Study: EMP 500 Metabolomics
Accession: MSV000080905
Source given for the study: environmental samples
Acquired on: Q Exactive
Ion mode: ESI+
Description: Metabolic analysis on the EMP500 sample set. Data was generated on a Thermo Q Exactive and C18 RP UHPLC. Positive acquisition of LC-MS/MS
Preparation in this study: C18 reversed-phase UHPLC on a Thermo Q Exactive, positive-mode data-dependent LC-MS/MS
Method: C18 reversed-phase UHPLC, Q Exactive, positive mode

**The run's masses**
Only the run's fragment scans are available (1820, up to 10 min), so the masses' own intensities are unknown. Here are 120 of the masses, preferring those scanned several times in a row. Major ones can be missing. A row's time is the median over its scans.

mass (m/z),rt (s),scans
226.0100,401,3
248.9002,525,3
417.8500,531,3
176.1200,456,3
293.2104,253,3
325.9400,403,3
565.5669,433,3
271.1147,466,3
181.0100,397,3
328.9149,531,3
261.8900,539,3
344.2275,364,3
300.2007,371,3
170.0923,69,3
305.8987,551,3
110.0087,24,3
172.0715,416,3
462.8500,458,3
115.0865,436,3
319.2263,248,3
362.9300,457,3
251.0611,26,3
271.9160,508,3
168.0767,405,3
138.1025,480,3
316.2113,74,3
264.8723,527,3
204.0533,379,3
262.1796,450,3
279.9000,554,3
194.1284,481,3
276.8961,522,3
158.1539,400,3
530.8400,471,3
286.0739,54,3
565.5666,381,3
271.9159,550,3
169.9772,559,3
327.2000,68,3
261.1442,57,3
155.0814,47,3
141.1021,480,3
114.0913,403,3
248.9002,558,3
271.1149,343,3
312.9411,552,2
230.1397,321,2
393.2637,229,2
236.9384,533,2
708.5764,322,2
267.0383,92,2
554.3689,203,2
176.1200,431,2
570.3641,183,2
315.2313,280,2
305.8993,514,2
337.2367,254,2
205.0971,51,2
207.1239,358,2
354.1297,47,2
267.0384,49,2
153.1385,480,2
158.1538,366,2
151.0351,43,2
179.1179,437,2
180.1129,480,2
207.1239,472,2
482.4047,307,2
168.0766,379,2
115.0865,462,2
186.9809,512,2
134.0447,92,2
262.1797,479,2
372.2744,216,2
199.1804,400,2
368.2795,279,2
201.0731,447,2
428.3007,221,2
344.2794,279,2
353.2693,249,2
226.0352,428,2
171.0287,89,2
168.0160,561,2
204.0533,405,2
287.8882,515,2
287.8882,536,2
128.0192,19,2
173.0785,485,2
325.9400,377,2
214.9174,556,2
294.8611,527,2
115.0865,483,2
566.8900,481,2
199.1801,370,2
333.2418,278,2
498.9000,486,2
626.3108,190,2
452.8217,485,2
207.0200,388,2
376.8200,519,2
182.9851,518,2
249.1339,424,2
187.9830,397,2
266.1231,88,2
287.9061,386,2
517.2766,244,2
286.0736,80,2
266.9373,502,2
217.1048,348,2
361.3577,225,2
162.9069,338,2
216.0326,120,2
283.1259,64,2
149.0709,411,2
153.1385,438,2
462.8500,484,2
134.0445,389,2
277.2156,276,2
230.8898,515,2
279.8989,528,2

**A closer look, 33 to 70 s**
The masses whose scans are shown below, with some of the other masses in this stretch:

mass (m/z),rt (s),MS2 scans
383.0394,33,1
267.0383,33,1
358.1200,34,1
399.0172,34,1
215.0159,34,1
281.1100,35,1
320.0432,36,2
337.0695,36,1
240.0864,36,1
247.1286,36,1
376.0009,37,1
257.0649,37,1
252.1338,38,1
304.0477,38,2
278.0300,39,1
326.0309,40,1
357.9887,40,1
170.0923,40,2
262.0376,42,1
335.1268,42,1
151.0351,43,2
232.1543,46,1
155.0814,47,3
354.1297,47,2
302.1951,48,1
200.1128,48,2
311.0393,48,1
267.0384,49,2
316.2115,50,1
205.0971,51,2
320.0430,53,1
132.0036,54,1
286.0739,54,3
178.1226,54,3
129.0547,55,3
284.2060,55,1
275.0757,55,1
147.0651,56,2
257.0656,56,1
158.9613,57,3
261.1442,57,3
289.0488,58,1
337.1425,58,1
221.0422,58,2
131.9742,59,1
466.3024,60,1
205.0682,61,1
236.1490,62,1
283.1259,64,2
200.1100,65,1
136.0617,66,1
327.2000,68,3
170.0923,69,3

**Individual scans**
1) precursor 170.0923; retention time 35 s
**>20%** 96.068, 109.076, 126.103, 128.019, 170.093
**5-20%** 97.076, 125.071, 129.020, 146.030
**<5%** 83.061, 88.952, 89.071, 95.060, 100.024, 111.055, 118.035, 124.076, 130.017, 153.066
Tentative: 3-methylhistidine (C7H11N3O2, [M+H]+), Cn1cncc1CC(N)C(=O)O, or a close isomer. Alternative with the same formula: 1-Methyl-L-histidine (Cn1cnc(CC(N)C(=O)O)c1).
Fragment ions: 170.093 precursor; 153.066 C7H9N2O2+ (NH3 lost); 126.103 C6H12N3+ (CO2 lost); 125.071 C6H9N2O+ (CH3NO lost); 109.076 C6H9N2+ (CH3NO2 lost); 97.076 C5H9N2+ (C2H3NO2 lost); 95.060 C5H7N2+ (C2H5NO2 lost); 83.061 C4H7N2+ (C3H5NO2 lost)

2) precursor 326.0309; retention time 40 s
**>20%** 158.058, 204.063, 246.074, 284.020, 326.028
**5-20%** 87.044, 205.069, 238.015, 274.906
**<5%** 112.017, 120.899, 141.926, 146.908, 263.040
Ion C11H13NNaO7S+, likely [M+Na]+ of C11H13NO7S; structure open. Confidence 0.92. Class: Carboxylic acids and derivatives. Another ion of the same compound would help confirm this.
Fragment ions: 326.028 precursor; 284.020 C9H11NNaO6S+ (C2H2O lost); 246.074 C11H13NNaO4+ (SO3 lost); 238.015 C8H9NNaO4S+ (C3H4O3 lost); 204.063 C9H11NNaO3+; 158.058 C8H9NNaO+; 87.044 C4H7O2+

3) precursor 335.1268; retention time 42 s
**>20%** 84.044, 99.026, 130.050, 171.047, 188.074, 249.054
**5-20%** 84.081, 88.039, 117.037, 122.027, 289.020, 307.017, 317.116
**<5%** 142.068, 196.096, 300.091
Best ion formula, uncertain: C13H23N2O6S+. Confidence 0.83.
Fragment ions: 317.116 C13H21N2O5S+ (H2O lost); 300.091 C13H18NO5S+ (H2O + NH3 lost); 249.054 C8H13N2O5S+ (C5H10O lost); 196.096 C10H14NO3+; 188.074 C8H14NO2S+; 171.047 C8H11O2S+; 142.068 C7H12NS+; 130.050 C5H8NO3+; 122.027 C3H8NO2S+; 117.037 C5H9OS+; 99.026 C5H7S+; 88.039 C3H6NO2+; 84.081 C5H10N+; 84.044 C4H6NO+

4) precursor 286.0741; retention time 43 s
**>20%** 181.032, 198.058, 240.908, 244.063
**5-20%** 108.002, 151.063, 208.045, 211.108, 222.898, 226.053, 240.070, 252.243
Ion C12H16NO5S+, likely [M+H]+ of C12H15NO5S; structure open. Confidence 0.98. Class: Carboxylic acids and derivatives.
Fragment ions: 244.063 C10H14NO4S+ (C2H2O lost); 226.053 C10H12NO3S+ (C2H4O2 lost); 198.058 C9H12NO2S+ (C3H4O3 lost); 181.032 C9H9O2S+; 151.063 C8H9NO2+•

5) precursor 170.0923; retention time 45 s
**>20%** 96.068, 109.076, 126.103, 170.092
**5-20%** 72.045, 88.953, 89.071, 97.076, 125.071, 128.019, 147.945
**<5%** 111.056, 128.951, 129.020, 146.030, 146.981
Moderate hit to 3-methylhistidine, Cn1cncc1CC(N)C(=O)O; C7H11N3O2 as [M+H]+. The formula is firmer than the structure. Ambiguous: 1-Methyl-L-histidine (Cn1cnc(CC(N)C(=O)O)c1) fits too.
Fragment ions: 170.092 precursor; 126.103 C6H12N3+ (CO2 lost); 125.071 C6H9N2O+ (CH3NO lost); 109.076 C6H9N2+ (CH3NO2 lost); 97.076 C5H9N2+ (C2H3NO2 lost)

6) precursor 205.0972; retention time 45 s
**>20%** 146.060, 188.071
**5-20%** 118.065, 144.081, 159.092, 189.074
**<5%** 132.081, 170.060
Neutral formula C11H12N2O2 ([M+H]+); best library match Tryptophan, SMILES c1[nH]c2ccccc2c1CC(N)C(=O)O. Alternative with the same formula: O=C(O)CNCc1c[nH]c2ccccc12.
Fragment ions: 188.071 C11H10NO2+ (NH3 lost); 170.060 C11H8NO+ (H2O + NH3 lost); 159.092 C10H11N2+ (CH2O2 lost); 146.060 C9H8NO+ (C2H5NO lost); 144.081 C10H10N+ (CH3NO2 lost); 132.081 C9H10N+ (C2H3NO2 lost); 118.065 C8H8N+ (C3H5NO2 lost)

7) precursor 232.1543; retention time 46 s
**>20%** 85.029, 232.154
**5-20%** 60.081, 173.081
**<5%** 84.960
C11H22NO4, seen as [M]+: CAR 4:0. Class: acylcarnitine.
Fragment ions: 232.154 precursor; 173.081 C8H13O4+ (C3H9N lost); 85.029 C4H5O2+; 60.081 C3H10N+

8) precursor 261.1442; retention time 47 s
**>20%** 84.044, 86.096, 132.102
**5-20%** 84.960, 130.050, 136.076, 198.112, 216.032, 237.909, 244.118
[M+H]+ of gamma-Glutamylleucine (C11H20N2O5); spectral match. CC(C)CC(N=C(O)CCC(N)C(=O)O)C(=O)O Regioisomers cannot be ruled out by MS2.
Fragment ions: 244.118 C11H18NO5+ (NH3 lost); 198.112 C10H16NO3+ (CH5NO2 lost); 132.102 C6H14NO2+; 130.050 C5H8NO3+; 86.096 C5H12N+; 84.044 C4H6NO+

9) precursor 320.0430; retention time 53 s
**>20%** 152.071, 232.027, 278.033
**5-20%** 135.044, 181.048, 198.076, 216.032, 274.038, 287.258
Ion C11H14NO8S+, likely [M+H]+ of C11H13NO8S; structure open. Confidence 1.00. Class: Carboxylic acids and derivatives.
Fragment ions: 278.033 C9H12NO7S+ (C2H2O lost); 274.038 C10H12NO6S+ (CH2O2 lost); 232.027 C8H10NO5S+ (C3H4O3 lost); 216.032 C8H10NO4S+; 198.076 C9H12NO4+; 152.071 C8H10NO2+; 135.044 C8H7O2+
Possible structures for C11H13NO8S [M+H]+ (probability): CC(=O)NC(Cc1ccc(O)c(OS(=O)(=O)O)c1)C(=O)O (in silico) (0.15); CC(=O)NC(Cc1ccc(OS(=O)(=O)O)c(O)c1)C(=O)O (in silico) (0.06); other (0.79)

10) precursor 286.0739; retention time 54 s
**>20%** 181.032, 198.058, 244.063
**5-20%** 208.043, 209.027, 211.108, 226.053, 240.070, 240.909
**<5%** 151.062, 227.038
Ion C12H16NO5S+, likely [M+H]+ of C12H15NO5S; structure open. Confidence 1.00.
Fragment ions: 244.063 C10H14NO4S+ (C2H2O lost); 240.070 C11H14NO3S+ (CH2O2 lost); 227.038 C10H11O4S+ (C2H5NO lost); 226.053 C10H12NO3S+ (C2H4O2 lost); 209.027 C10H9O3S+ (C2H7NO2 lost); 208.043 C10H10NO2S+ (C2H6O3 lost); 198.058 C9H12NO2S+ (C3H4O3 lost); 181.032 C9H9O2S+

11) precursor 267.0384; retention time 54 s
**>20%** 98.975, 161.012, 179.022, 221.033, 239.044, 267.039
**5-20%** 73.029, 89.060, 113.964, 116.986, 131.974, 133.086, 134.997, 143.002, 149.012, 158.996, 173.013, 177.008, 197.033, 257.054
Reads as metal adduct ion. Confidence 0.75.

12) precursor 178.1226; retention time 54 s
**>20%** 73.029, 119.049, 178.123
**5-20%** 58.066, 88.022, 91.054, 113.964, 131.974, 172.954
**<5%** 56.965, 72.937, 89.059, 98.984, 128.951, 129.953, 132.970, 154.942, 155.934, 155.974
Composition C11H16NO+; not identified further.

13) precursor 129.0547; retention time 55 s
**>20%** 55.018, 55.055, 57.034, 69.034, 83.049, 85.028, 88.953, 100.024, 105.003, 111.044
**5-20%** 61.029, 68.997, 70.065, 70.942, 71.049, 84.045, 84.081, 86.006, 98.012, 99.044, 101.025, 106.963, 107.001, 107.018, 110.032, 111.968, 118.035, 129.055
Losses from the precursor: H2O to 111.044, CH2O2 to 83.049, C2H4O2 to 69.034, C2H2O3 to 55.055. Small ions: 111.044 C6H7O2+, 85.028 C4H5O2+, 84.045 C4H6NO+, 83.049 C5H7O+, 71.049 C4H7O+, 69.034 C4H5O+, 61.029 C2H5O2+, 57.034 C3H5O+, 55.055 C4H7+, 55.018 C3H3O+. Possible markers: 84.045 (glutamate or glutamine fragment). No confident formula. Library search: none.

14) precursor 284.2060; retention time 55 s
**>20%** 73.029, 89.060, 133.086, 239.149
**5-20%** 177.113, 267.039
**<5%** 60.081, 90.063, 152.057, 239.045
Ion C12H30NO6+, likely [M+NH4]+ of C12H26O6; structure open. Confidence 0.90. Class: Organooxygen compounds.
Fragment ions: 239.149 C10H23O6+ (C2H7N lost); 133.086 C6H13O3+; 89.060 C4H9O2+; 73.029 C3H5O2+
Possible structures for C12H26O6 [M+NH4]+ (probability): 3,6,9,12,15-Pentaoxaheptadecan-1-ol, CCOCCOCCOCCOCCOCCO (0.54); other (0.46)

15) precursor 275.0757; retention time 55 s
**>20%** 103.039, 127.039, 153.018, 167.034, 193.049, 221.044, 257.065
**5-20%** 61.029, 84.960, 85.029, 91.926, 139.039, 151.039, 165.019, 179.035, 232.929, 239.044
Best ion formula, uncertain: C11H15O8+. Confidence 0.85.
Fragment ions: 257.065 C11H13O7+ (H2O lost); 221.044 C11H9O5+ (3 H2O lost); 193.049 C10H9O4+; 179.035 C9H7O4+; 167.034 C8H7O4+; 165.019 C8H5O4+; 153.018 C7H5O4+; 151.039 C8H7O3+; 139.039 C7H7O3+; 127.039 C6H7O3+; 103.039 C4H7O3+; 85.029 C4H5O2+; 61.029 C2H5O2+

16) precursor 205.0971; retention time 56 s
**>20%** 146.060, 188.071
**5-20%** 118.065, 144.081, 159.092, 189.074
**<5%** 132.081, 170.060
Tryptophan, C11H12N2O2, [M+H]+, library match (level 2). SMILES NC(Cc1c[nH]c2ccccc12)C(=O)O Could also be O=C(O)CNCc1c[nH]c2ccccc12.
Fragment ions: 188.071 C11H10NO2+ (NH3 lost); 170.060 C11H8NO+ (H2O + NH3 lost); 159.092 C10H11N2+ (CH2O2 lost); 146.060 C9H8NO+ (C2H5NO lost); 144.081 C10H10N+ (CH3NO2 lost); 132.081 C9H10N+ (C2H3NO2 lost); 118.065 C8H8N+ (C3H5NO2 lost)

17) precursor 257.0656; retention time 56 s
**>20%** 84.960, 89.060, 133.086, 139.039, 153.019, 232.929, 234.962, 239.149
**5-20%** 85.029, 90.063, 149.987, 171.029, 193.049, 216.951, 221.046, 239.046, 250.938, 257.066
Best ion formula, uncertain: C11H13O7+. Confidence 0.51.
Fragment ions: 257.066 precursor; 221.046 C11H9O5+ (2 H2O lost); 193.049 C10H9O4+ (CH2O2 + H2O lost); 171.029 C7H7O5+ (C4H6O2 lost); 153.019 C7H5O4+; 139.039 C7H7O3+; 89.060 C4H9O2+; 85.029 C4H5O2+

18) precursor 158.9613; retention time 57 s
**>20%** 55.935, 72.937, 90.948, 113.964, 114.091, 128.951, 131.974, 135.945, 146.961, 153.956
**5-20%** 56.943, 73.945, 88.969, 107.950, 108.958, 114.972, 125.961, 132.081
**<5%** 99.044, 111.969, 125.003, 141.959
Reads as salt cluster ion. Confidence 0.80.

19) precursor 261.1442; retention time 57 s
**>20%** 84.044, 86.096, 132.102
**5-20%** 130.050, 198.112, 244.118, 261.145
gamma-Glutamylleucine, C11H20N2O5, [M+H]+, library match (level 2). SMILES CC(C)CC(N=C(O)CCC(N)C(=O)O)C(=O)O No standard was run, so an isomer is possible.
Fragment ions: 261.145 precursor; 244.118 C11H18NO5+ (NH3 lost); 198.112 C10H16NO3+ (CH5NO2 lost); 132.102 C6H14NO2+; 130.050 C5H8NO3+; 86.096 C5H12N+; 84.044 C4H6NO+

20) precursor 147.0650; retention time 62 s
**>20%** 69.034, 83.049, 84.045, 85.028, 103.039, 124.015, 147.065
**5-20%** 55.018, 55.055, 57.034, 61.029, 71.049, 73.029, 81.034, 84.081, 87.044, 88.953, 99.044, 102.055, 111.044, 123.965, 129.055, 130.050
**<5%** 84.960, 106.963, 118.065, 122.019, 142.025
Composition C6H11O4+; not identified further. May be an in-source fragment. Confidence 1.00.
Fragment ions: 147.065 precursor; 129.055 C6H9O3+ (H2O lost); 111.044 C6H7O2+ (2 H2O lost); 103.039 C4H7O3+ (C2H4O lost); 99.044 C5H7O2+ (CH4O2 lost); 87.044 C4H7O2+ (C2H4O2 lost); 85.028 C4H5O2+ (C2H6O2 lost); 83.049 C5H7O+ (CH2O2 + H2O lost); 81.034 C5H5O+; 73.029 C3H5O2+ (C3H6O2 lost); 71.049 C4H7O+ (C2H4O3 lost); 69.034 C4H5O+ (C2H6O3 lost); 61.029 C2H5O2+ (C4H6O2 lost); 57.034 C3H5O+ (C3H6O3 lost); 55.055 C4H7+ (C2H4O4 lost); 55.018 C3H3O+ (C3H8O3 lost)

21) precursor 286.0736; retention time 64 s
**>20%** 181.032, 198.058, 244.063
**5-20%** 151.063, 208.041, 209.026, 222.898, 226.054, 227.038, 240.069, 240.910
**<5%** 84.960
Ion C12H16NO5S+, likely [M+H]+ of C12H15NO5S; structure open. Confidence 1.00. Class: Carboxylic acids and derivatives.
Fragment ions: 244.063 C10H14NO4S+ (C2H2O lost); 240.069 C11H14NO3S+ (CH2O2 lost); 227.038 C10H11O4S+ (C2H5NO lost); 226.054 C10H12NO3S+ (C2H4O2 lost); 209.026 C10H9O3S+ (C2H7NO2 lost); 198.058 C9H12NO2S+ (C3H4O3 lost); 181.032 C9H9O2S+

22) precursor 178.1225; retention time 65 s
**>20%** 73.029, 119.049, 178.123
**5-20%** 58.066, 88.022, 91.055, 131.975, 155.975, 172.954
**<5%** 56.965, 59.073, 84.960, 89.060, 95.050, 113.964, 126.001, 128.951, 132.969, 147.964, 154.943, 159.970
Composition C11H16NO+; not identified further. Confidence 0.99.
Fragment ions: 178.123 precursor; 119.049 C8H7O+ (C3H9N lost); 95.050 C6H7O+ (C5H9N lost); 91.055 C7H7+ (C4H9NO lost); 58.066 C3H8N+

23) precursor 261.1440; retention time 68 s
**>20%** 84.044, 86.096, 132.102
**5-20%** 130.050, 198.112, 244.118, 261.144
[M+H]+, C11H20N2O5, CC(C)CC(N=C(O)CCC(N)C(=O)O)C(=O)O, gamma-Glutamylleucine [level 2] Regioisomers cannot be ruled out by MS2. (Organic acids and derivatives > Carboxylic acids and derivatives).
Fragment ions: 261.144 precursor; 244.118 C11H18NO5+ (NH3 lost); 198.112 C10H16NO3+ (CH5NO2 lost); 132.102 C6H14NO2+; 130.050 C5H8NO3+; 86.096 C5H12N+; 84.044 C4H6NO+

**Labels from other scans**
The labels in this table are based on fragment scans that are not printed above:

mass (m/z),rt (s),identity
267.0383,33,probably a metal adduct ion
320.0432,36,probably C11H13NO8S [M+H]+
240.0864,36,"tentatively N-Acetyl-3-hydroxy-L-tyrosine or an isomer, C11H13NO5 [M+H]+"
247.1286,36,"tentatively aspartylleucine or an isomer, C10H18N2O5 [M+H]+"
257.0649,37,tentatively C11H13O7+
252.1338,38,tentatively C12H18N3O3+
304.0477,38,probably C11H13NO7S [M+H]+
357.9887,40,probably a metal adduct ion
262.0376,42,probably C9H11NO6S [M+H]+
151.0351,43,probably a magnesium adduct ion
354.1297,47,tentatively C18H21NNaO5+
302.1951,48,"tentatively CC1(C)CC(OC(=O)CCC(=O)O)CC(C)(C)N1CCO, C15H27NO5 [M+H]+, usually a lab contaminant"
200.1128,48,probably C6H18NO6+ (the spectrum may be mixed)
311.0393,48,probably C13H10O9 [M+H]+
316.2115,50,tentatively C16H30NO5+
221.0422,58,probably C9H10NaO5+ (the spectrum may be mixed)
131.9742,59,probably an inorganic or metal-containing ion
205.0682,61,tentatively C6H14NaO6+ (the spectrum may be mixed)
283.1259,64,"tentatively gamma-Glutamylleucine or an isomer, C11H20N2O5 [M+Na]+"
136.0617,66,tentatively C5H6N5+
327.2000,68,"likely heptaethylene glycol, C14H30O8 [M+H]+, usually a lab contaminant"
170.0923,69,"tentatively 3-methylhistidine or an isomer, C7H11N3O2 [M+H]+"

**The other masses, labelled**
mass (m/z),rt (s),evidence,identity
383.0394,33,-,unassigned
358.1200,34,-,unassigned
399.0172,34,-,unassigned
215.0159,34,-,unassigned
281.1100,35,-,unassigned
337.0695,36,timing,probably [M+NH4]+ of the molecule that gives 320.0432 (C11H13NO8S)
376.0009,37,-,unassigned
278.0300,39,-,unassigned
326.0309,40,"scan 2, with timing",probably [M+Na]+ of the molecule that gives 304.0477 (C11H13NO7S)
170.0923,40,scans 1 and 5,"tentatively 3-methylhistidine or an isomer, C7H11N3O2 [M+H]+"
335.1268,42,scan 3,tentatively C13H23N2O6S+
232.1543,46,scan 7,"putatively CAR 4:0, C11H22NO4 [M]+"
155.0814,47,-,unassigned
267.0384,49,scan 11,probably a metal adduct ion
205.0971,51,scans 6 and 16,"putatively Tryptophan or an isomer, C11H12N2O2 [M+H]+"
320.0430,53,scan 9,probably C11H13NO8S [M+H]+
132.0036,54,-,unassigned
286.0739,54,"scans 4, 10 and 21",probably C12H15NO5S [M+H]+
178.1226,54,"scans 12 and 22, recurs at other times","probably C11H16NO+ (perhaps background, or a peak's tail)"
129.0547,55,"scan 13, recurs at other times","unassigned (perhaps background, or a peak's tail)"
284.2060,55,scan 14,probably C12H26O6 [M+NH4]+
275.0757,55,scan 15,tentatively C11H15O8+
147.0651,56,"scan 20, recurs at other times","C6H11O4+ (perhaps background, or a peak's tail)"
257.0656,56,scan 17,tentatively C11H13O7+
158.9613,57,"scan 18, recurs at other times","probably a salt cluster ion (perhaps background, or a peak's tail)"
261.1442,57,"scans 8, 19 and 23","putatively gamma-Glutamylleucine or an isomer, C11H20N2O5 [M+H]+"
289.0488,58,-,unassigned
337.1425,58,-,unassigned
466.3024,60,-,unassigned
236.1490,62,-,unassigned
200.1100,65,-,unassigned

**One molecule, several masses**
- At 36 s, 2 masses probably come from one molecule, C11H13NO8S: 320.0432 [M+H]+ and 337.0695 [M+NH4]+.
- At 38 s, 2 masses probably come from one molecule, C11H13NO7S: 304.0477 [M+H]+ and 326.0309 [M+Na]+.